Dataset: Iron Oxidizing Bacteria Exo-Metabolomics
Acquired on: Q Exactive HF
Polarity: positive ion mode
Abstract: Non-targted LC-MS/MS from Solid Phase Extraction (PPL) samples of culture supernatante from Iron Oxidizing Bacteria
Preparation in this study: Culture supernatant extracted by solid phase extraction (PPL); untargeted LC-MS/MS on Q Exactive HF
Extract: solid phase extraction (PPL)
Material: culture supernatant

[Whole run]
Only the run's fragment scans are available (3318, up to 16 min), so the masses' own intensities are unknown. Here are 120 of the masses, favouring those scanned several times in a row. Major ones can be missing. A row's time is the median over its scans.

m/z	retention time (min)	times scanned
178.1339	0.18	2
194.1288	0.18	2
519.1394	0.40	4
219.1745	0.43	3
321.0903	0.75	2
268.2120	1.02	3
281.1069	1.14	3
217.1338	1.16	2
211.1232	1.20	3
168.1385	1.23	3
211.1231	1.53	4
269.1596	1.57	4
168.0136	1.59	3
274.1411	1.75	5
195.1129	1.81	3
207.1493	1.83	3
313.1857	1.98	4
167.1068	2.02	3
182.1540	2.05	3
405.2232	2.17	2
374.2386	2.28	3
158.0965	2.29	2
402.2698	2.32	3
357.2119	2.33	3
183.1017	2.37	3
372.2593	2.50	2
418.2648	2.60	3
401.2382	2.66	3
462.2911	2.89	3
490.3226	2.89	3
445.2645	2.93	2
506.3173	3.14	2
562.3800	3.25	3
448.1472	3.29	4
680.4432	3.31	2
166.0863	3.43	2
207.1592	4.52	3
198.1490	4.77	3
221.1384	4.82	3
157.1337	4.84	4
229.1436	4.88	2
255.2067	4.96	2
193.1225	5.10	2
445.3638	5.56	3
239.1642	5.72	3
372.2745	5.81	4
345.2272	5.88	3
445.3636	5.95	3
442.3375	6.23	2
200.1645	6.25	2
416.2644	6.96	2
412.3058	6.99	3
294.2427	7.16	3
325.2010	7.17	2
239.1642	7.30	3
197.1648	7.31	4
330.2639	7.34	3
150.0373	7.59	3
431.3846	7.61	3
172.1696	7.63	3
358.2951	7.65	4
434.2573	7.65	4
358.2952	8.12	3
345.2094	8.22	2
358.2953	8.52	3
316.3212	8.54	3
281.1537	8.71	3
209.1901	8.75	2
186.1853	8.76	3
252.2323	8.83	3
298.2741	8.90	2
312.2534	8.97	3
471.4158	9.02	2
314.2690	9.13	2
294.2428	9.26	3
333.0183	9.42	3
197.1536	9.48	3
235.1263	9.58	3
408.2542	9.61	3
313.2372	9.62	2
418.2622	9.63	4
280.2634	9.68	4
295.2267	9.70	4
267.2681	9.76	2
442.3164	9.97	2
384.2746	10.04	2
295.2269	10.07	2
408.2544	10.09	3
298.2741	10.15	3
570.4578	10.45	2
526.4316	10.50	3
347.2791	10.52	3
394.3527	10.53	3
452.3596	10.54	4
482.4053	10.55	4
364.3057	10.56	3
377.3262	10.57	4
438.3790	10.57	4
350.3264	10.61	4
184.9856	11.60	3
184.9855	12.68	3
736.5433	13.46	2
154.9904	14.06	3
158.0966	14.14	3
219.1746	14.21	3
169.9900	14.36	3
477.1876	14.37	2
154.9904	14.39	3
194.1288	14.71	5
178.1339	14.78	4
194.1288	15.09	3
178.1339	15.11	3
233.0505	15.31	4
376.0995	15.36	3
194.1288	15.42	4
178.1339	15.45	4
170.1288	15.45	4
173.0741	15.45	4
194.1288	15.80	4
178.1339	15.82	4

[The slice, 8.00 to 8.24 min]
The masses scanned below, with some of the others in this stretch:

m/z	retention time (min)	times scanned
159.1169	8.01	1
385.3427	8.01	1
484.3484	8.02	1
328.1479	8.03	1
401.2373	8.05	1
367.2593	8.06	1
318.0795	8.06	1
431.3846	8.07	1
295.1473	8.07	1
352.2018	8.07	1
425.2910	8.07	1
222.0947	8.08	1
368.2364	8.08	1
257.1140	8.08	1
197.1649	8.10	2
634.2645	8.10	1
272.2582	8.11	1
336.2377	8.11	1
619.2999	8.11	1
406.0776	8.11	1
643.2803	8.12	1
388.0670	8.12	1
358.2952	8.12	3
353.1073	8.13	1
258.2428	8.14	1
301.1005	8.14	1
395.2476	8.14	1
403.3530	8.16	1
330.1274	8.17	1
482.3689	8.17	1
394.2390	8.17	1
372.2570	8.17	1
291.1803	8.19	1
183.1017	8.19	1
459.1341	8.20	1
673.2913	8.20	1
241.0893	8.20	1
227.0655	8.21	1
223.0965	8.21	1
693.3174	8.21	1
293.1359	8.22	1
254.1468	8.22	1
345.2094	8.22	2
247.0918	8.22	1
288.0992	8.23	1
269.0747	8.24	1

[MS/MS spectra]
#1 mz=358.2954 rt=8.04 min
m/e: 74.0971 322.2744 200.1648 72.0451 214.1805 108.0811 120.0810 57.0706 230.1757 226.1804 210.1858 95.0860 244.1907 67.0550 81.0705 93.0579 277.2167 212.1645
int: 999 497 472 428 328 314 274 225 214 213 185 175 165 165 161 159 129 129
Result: Ion formula probably C20H40NO4+. Confidence 0.89.
Annotated peaks:
322.2744 C20H36NO2+ (loss of 2 H2O)
277.2167 C18H29O2+
244.1907 C13H26NO3+ (loss of C7H14O)
230.1757 C12H24NO3+ (loss of C8H16O)
226.1804 C13H24NO2+ (loss of C7H16O2)
214.1805 C12H24NO2+ (loss of C8H16O2)
212.1645 C12H22NO2+ (loss of C8H18O2)
210.1858 C13H24NO+ (loss of C7H16O3)
200.1648 C11H22NO2+ (loss of C9H18O2)
120.0810 C8H10N+
108.0811 C7H10N+
95.0860 C7H11+
93.0579 C6H7N+•
81.0705 C6H9+
74.0971 C4H12N+
72.0451 C3H6NO+
67.0550 C5H7+
57.0706 C4H9+

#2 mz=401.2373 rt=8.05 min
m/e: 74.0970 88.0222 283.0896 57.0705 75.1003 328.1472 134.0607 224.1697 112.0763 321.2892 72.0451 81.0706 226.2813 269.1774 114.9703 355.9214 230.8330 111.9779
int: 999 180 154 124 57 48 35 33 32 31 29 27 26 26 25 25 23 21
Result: Ranked ion formulas (unconfirmed): C22H33N4OS+ 0.61. The first would be C22H32N4OS as [M+H]+. If C22H33N4OS+: fragments: 88.0222 C3H6NS+, 74.0970 C4H12N+, 57.0705 C4H9+. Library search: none.

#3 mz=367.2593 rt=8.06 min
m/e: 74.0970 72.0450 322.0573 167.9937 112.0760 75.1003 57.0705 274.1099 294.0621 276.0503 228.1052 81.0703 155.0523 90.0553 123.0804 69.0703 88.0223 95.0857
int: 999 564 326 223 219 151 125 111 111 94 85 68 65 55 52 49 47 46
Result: Ion formula probably C20H35N2O4+. Confidence 0.81.
Annotated peaks:
123.0804 C8H11O+
112.0760 C6H10NO+
95.0857 C7H11+
90.0553 C3H8NO2+
81.0703 C6H9+
74.0970 C4H12N+
72.0450 C3H6NO+
69.0703 C5H9+
57.0705 C4H9+

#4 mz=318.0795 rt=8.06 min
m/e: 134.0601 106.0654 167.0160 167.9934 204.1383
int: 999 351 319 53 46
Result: C16H16NO4S+; most likely C16H15NO4S as [M+H]+. No structure assigned. Confidence 0.84.
Annotated peaks:
167.0160 C8H7O2S+ (loss of C8H9NO2)
134.0601 C8H8NO+ (loss of C8H8O3S)
106.0654 C7H8N+

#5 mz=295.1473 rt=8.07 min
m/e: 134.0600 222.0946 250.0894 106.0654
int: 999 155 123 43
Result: Losses from the precursor: C2H7N to 250.0894. By mass alone: 134.0600 C8H8NO+. Ranked ion formulas (unconfirmed): C15H23N2O2S+ 0.27. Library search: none.

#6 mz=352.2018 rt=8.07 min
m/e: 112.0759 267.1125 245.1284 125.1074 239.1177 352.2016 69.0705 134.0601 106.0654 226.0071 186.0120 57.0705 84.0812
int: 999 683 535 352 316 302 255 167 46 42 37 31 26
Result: C21H26N3O2+; most likely C21H25N3O2 as [M+H]+. No structure assigned. Confidence 0.98. Class: Benzene and substituted derivatives.
Annotated peaks:
352.2016 C21H26N3O2+ (precursor)
245.1284 C14H17N2O2+ (loss of C7H9N)
239.1177 C15H15N2O+ (loss of C6H11NO)
134.0601 C8H8NO+
125.1074 C7H13N2+
112.0759 C6H10NO+
106.0654 C7H8N+
69.0705 C5H9+
Possible structures for C21H25N3O2 [M+H]+ (probability):
CN(C(=O)c1ccc(N(C)C(=O)N2CCCCC2)cc1)c1ccccc1 (in silico): 0.10
something else: 0.90

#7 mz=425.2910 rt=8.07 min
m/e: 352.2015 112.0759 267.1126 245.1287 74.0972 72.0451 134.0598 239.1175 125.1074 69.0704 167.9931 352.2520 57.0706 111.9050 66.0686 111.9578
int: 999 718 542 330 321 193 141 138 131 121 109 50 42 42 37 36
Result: By mass alone: 125.1074 C7H13N2+, 112.0759 C6H10NO+, 72.0451 C3H6NO+, 69.0704 C5H9+. No formula scored well. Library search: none.

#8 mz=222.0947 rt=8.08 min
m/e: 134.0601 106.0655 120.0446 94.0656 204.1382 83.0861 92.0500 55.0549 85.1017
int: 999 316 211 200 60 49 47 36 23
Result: Ion formula probably C12H16NOS+. Confidence 0.63.
Annotated peaks:
134.0601 C8H8NO+ (loss of C4H8S)
120.0446 C7H6NO+ (loss of C5H10S)
106.0655 C7H8N+ (loss of C5H8OS)
94.0656 C6H8N+ (loss of C6H8OS)
92.0500 C6H6N+ (loss of C6H10OS)
83.0861 C6H11+ (loss of C6H5NOS)

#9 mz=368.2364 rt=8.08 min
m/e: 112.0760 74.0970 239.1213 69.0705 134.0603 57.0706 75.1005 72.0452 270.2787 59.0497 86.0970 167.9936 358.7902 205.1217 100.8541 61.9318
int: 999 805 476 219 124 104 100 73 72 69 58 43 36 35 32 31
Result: Ranked ion formulas (unconfirmed): C19H34N3O2S+ 0.60. The first would be C19H33N3O2S as [M+H]+. If C19H34N3O2S+: peaks explained: 239.1213 C12H19N2OS+, 134.0603 C8H8NO+, 112.0760 C6H10NO+, 86.0970 C5H12N+, 74.0970 C4H12N+, 72.0452 C3H6NO+, 69.0705 C5H9+, 59.0497 C3H7O+, 57.0706 C4H9+. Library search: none.

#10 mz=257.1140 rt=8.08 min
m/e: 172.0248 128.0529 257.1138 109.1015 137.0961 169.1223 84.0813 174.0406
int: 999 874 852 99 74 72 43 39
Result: Tentatively 1,2-di(piperidin-1-yl)ethane-1,2-dithione, S=C(C(=S)N1CCCCC1)N1CCCCC1 (C12H20N2S2, [M+H]+). Confidence 0.56.
Annotated peaks:
257.1138 C12H21N2S2+ (precursor)
172.0248 C7H10NS2+ (loss of C5H11N)
128.0529 C6H10NS+ (loss of C6H11NS)
109.1015 C8H13+ (loss of C4H8N2S2)
84.0813 C5H10N+ (loss of C7H11NS2)
Possible structures for C12H20N2S2 [M+H]+ (probability):
1,2-di(piperidin-1-yl)ethane-1,2-dithione, S=C(C(=S)N1CCCCC1)N1CCCCC1: 0.56
something else: 0.44

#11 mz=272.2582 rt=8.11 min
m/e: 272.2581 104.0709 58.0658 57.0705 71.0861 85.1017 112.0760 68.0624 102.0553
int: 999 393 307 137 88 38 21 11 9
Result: [M+H]+ of C16H33NO2; probably 2-(Dodecyldimethylammonio)acetate, CCCCCCCCCCCC[N+](C)(C)CC(=O)[O-] or a near isomer. Confidence 0.82. Class: Carboxylic acids and derivatives.
Annotated peaks:
272.2581 C16H34NO2+ (precursor)
112.0760 C6H10NO+
104.0709 C4H10NO2+ (loss of C12H24)
85.1017 C6H13+ (loss of C10H21NO2)
71.0861 C5H11+
58.0658 C3H8N+
57.0705 C4H9+

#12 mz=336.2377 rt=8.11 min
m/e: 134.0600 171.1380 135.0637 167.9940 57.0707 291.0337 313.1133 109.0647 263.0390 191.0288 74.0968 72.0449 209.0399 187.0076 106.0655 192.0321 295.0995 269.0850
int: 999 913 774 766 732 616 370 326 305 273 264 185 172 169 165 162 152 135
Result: By mass alone: 171.1380 C10H19O2+, 134.0600 C8H8NO+, 109.0647 C7H9O+, 106.0655 C7H8N+, 74.0968 C4H12N+, 72.0449 C3H6NO+. No formula scored well. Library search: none.

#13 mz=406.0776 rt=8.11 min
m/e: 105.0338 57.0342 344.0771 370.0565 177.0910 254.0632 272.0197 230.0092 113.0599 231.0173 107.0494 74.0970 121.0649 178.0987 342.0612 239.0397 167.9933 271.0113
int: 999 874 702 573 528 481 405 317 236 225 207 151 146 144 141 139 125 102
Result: Losses from the precursor: 2 H2O to 370.0565. By mass alone: 121.0649 C8H9O+, 113.0599 C6H9O2+, 107.0494 C7H7O+, 74.0970 C4H12N+, 57.0342 C3H5O+. No formula scored well. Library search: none.

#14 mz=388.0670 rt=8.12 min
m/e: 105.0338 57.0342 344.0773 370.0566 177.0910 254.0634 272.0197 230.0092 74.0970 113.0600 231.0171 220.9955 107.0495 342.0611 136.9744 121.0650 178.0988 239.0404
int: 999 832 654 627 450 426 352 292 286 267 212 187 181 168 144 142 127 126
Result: Level 4: C18H14NO9+.
Annotated peaks:
370.0566 C18H12NO8+ (loss of H2O)
344.0773 C17H14NO7+ (loss of CO2)
342.0611 C17H12NO7+ (loss of CH2O2)
121.0650 C8H9O+
107.0495 C7H7O+
105.0338 C7H5O+
57.0342 C3H5O+

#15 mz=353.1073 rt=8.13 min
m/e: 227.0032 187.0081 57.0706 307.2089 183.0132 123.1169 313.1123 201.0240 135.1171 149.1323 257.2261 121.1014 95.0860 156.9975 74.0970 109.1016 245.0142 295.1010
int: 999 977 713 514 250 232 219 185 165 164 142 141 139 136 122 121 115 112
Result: By mass alone: 135.1171 C10H15+, 123.1169 C9H15+, 121.1014 C9H13+, 109.1016 C8H13+, 95.0860 C7H11+, 74.0970 C4H12N+. No formula scored well. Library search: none.

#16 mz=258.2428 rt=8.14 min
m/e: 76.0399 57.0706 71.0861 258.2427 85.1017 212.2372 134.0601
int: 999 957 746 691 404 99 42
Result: C15H32NO2+; most likely C15H31NO2 as [M+H]+. No structure assigned. Confidence 0.99.
Annotated peaks:
258.2427 C15H32NO2+ (precursor)
212.2372 C14H30N+ (loss of CH2O2)
85.1017 C6H13+ (loss of C9H19NO2)
76.0399 C2H6NO2+ (loss of C13H26)
71.0861 C5H11+ (loss of C10H21NO2)
57.0706 C4H9+

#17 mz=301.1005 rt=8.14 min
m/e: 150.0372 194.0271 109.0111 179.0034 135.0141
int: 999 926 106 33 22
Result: Ion formula probably C16H17N2O2S+. Confidence 0.69.
Annotated peaks:
194.0271 C9H8NO2S+ (loss of C7H9N)
150.0372 C8H8NS+ (loss of C8H9NO2)
109.0111 C6H5S+ (loss of C10H12N2O2)
Possible structures for C16H16N2O2S [M+H]+ (probability):
CN(C(=S)N(C)c1ccc(C(=O)O)cc1)c1ccccc1 (in silico): 0.11
something else: 0.89

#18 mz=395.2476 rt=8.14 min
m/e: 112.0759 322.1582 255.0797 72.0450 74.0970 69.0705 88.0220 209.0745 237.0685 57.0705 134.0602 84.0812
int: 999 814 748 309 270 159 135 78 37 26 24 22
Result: By mass alone: 112.0759 C6H10NO+, 74.0970 C4H12N+, 72.0450 C3H6NO+, 69.0705 C5H9+. No formula scored well. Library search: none.

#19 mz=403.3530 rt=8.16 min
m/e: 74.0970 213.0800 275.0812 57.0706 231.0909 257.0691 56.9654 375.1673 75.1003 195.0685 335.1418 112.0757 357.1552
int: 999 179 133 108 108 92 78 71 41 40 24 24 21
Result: By mass alone: 74.0970 C4H12N+, 57.0706 C4H9+. Ranked ion formulas (unconfirmed): C22H47N2O4+ 0.38. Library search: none.

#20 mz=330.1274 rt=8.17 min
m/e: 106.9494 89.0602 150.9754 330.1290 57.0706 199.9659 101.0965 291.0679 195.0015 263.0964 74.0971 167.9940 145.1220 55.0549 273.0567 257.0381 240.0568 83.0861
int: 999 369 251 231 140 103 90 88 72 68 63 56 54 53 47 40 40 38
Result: [M+NH4]+ of C12H25BrO4; a weak lead is 1-[2-[2-[2-(2-bromoethoxy)ethoxy]ethoxy]ethoxy]butane, CCCCOCCOCCOCCOCCBr or something close to it. Confidence 0.52. Class: Organooxygen compounds.
Annotated peaks:
330.1290 C12H29BrNO4+ (precursor)
150.9754 C4H8BrO+
145.1220 C8H17O2+
106.9494 C2H4Br+
101.0965 C6H13O+
89.0602 C4H9O2+
57.0706 C4H9+
55.0549 C4H7+
Possible structures for C12H25BrO4 [M+NH4]+ (probability):
1-[2-[2-[2-(2-bromoethoxy)ethoxy]ethoxy]ethoxy]butane, CCCCOCCOCCOCCOCCBr: 0.37
something else: 0.63

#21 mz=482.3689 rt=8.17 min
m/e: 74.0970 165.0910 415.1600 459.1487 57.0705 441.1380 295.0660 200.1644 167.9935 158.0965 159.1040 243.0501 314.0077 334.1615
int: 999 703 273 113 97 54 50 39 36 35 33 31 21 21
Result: By mass alone: 74.0970 C4H12N+, 57.0705 C4H9+. No formula scored well. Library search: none.

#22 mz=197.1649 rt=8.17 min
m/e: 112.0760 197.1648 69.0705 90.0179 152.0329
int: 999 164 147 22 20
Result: Composition C11H21N2O+; not identified further. Confidence 0.99.
Annotated peaks:
197.1648 C11H21N2O+ (precursor)
112.0760 C6H10NO+ (loss of C5H11N)
69.0705 C5H9+ (loss of C6H12N2O)

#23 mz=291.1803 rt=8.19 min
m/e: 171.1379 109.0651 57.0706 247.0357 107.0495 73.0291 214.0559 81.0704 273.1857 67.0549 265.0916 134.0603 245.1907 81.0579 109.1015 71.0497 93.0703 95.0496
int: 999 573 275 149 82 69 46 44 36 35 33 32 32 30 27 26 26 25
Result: C14H27O6+; most likely C14H26O6 as [M+H]+. No structure assigned. Confidence 0.88.
Annotated peaks:
171.1379 C10H19O2+ (loss of C4H8O4)
109.0651 C7H9O+
107.0495 C7H7O+
81.0704 C6H9+
73.0291 C3H5O2+
57.0706 C4H9+
Possible structures for C14H26O6 [M+H]+ (probability):
2-[2-[2-(2-ethylhexanoyloxy)ethoxy]ethoxy]acetic acid, CCCCC(CC)C(=O)OCCOCCOCC(=O)O: 0.38
something else: 0.62

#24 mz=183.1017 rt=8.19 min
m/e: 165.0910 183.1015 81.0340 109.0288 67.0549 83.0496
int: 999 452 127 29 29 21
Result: C10H15O3+; most likely C10H14O3 as [M+H]+. No structure assigned. Confidence 0.97.
Annotated peaks:
183.1015 C10H15O3+ (precursor)
165.0910 C10H13O2+ (loss of H2O)
81.0340 C5H5O+ (loss of C5H10O2)

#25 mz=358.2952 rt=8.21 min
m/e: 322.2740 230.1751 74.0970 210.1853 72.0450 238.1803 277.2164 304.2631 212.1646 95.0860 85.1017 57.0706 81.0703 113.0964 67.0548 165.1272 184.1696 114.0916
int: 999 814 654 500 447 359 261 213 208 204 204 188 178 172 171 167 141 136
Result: Composition C20H40NO4+; not identified further. Confidence 0.92.
Annotated peaks:
277.2164 C18H29O2+
230.1751 C12H24NO3+ (loss of C8H16O)
212.1646 C12H22NO2+ (loss of C8H18O2)
210.1853 C13H24NO+ (loss of C7H16O3)
184.1696 C11H22NO+ (loss of C9H18O3)
165.1272 C11H17O+
114.0916 C6H12NO+
113.0964 C7H13O+
95.0860 C7H11+
85.1017 C6H13+
81.0703 C6H9+
74.0970 C4H12N+
72.0450 C3H6NO+
67.0548 C5H7+
57.0706 C4H9+

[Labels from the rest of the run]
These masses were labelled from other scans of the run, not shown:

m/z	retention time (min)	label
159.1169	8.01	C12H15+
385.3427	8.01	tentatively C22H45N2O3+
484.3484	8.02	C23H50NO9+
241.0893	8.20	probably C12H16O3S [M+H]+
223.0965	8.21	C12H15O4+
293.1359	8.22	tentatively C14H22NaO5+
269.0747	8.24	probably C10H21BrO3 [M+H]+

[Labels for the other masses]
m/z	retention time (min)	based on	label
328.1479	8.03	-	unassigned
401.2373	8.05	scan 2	unassigned
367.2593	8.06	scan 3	tentatively C20H35N2O4+
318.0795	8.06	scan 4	probably C16H15NO4S [M+H]+
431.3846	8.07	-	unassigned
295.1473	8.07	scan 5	unassigned
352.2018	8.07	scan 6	probably C21H25N3O2 [M+H]+
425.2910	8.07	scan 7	unassigned
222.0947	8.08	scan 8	tentatively C12H16NOS+
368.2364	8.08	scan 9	unassigned
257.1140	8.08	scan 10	tentatively 1,2-di(piperidin-1-yl)ethane-1,2-dithione, C12H20N2S2 [M+H]+
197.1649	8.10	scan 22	C11H21N2O+
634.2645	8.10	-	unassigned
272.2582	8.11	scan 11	likely 2-(Dodecyldimethylammonio)acetate or an isomer, C16H33NO2 [M+H]+, usually a lab contaminant
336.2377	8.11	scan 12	unassigned
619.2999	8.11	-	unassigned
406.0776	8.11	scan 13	unassigned
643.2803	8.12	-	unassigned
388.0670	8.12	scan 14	C18H14NO9+
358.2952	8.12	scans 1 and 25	tentatively C20H40NO4+
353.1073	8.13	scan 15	unassigned
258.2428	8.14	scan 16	probably C15H31NO2 [M+H]+
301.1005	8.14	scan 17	tentatively C16H17N2O2S+
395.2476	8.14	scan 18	unassigned
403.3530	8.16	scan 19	unassigned
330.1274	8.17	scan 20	tentatively 1-[2-[2-[2-(2-bromoethoxy)ethoxy]ethoxy]ethoxy]butane or an isomer, C12H25BrO4 [M+NH4]+, usually a lab contaminant
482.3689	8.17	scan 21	unassigned
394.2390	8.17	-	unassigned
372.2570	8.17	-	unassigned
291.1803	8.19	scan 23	probably C14H26O6 [M+H]+
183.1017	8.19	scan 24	probably C10H14O3 [M+H]+
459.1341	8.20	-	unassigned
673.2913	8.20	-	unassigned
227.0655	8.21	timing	probably [M+2Na-H]+ of the molecule that gives 183.1017 (C10H14O3)
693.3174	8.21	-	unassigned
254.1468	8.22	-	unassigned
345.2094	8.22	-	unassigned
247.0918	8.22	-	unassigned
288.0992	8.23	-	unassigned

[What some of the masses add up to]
- At 8.19 min, 2 masses probably come from one molecule, C10H14O3: 183.1017 [M+H]+ and 227.0655 [M+2Na-H]+.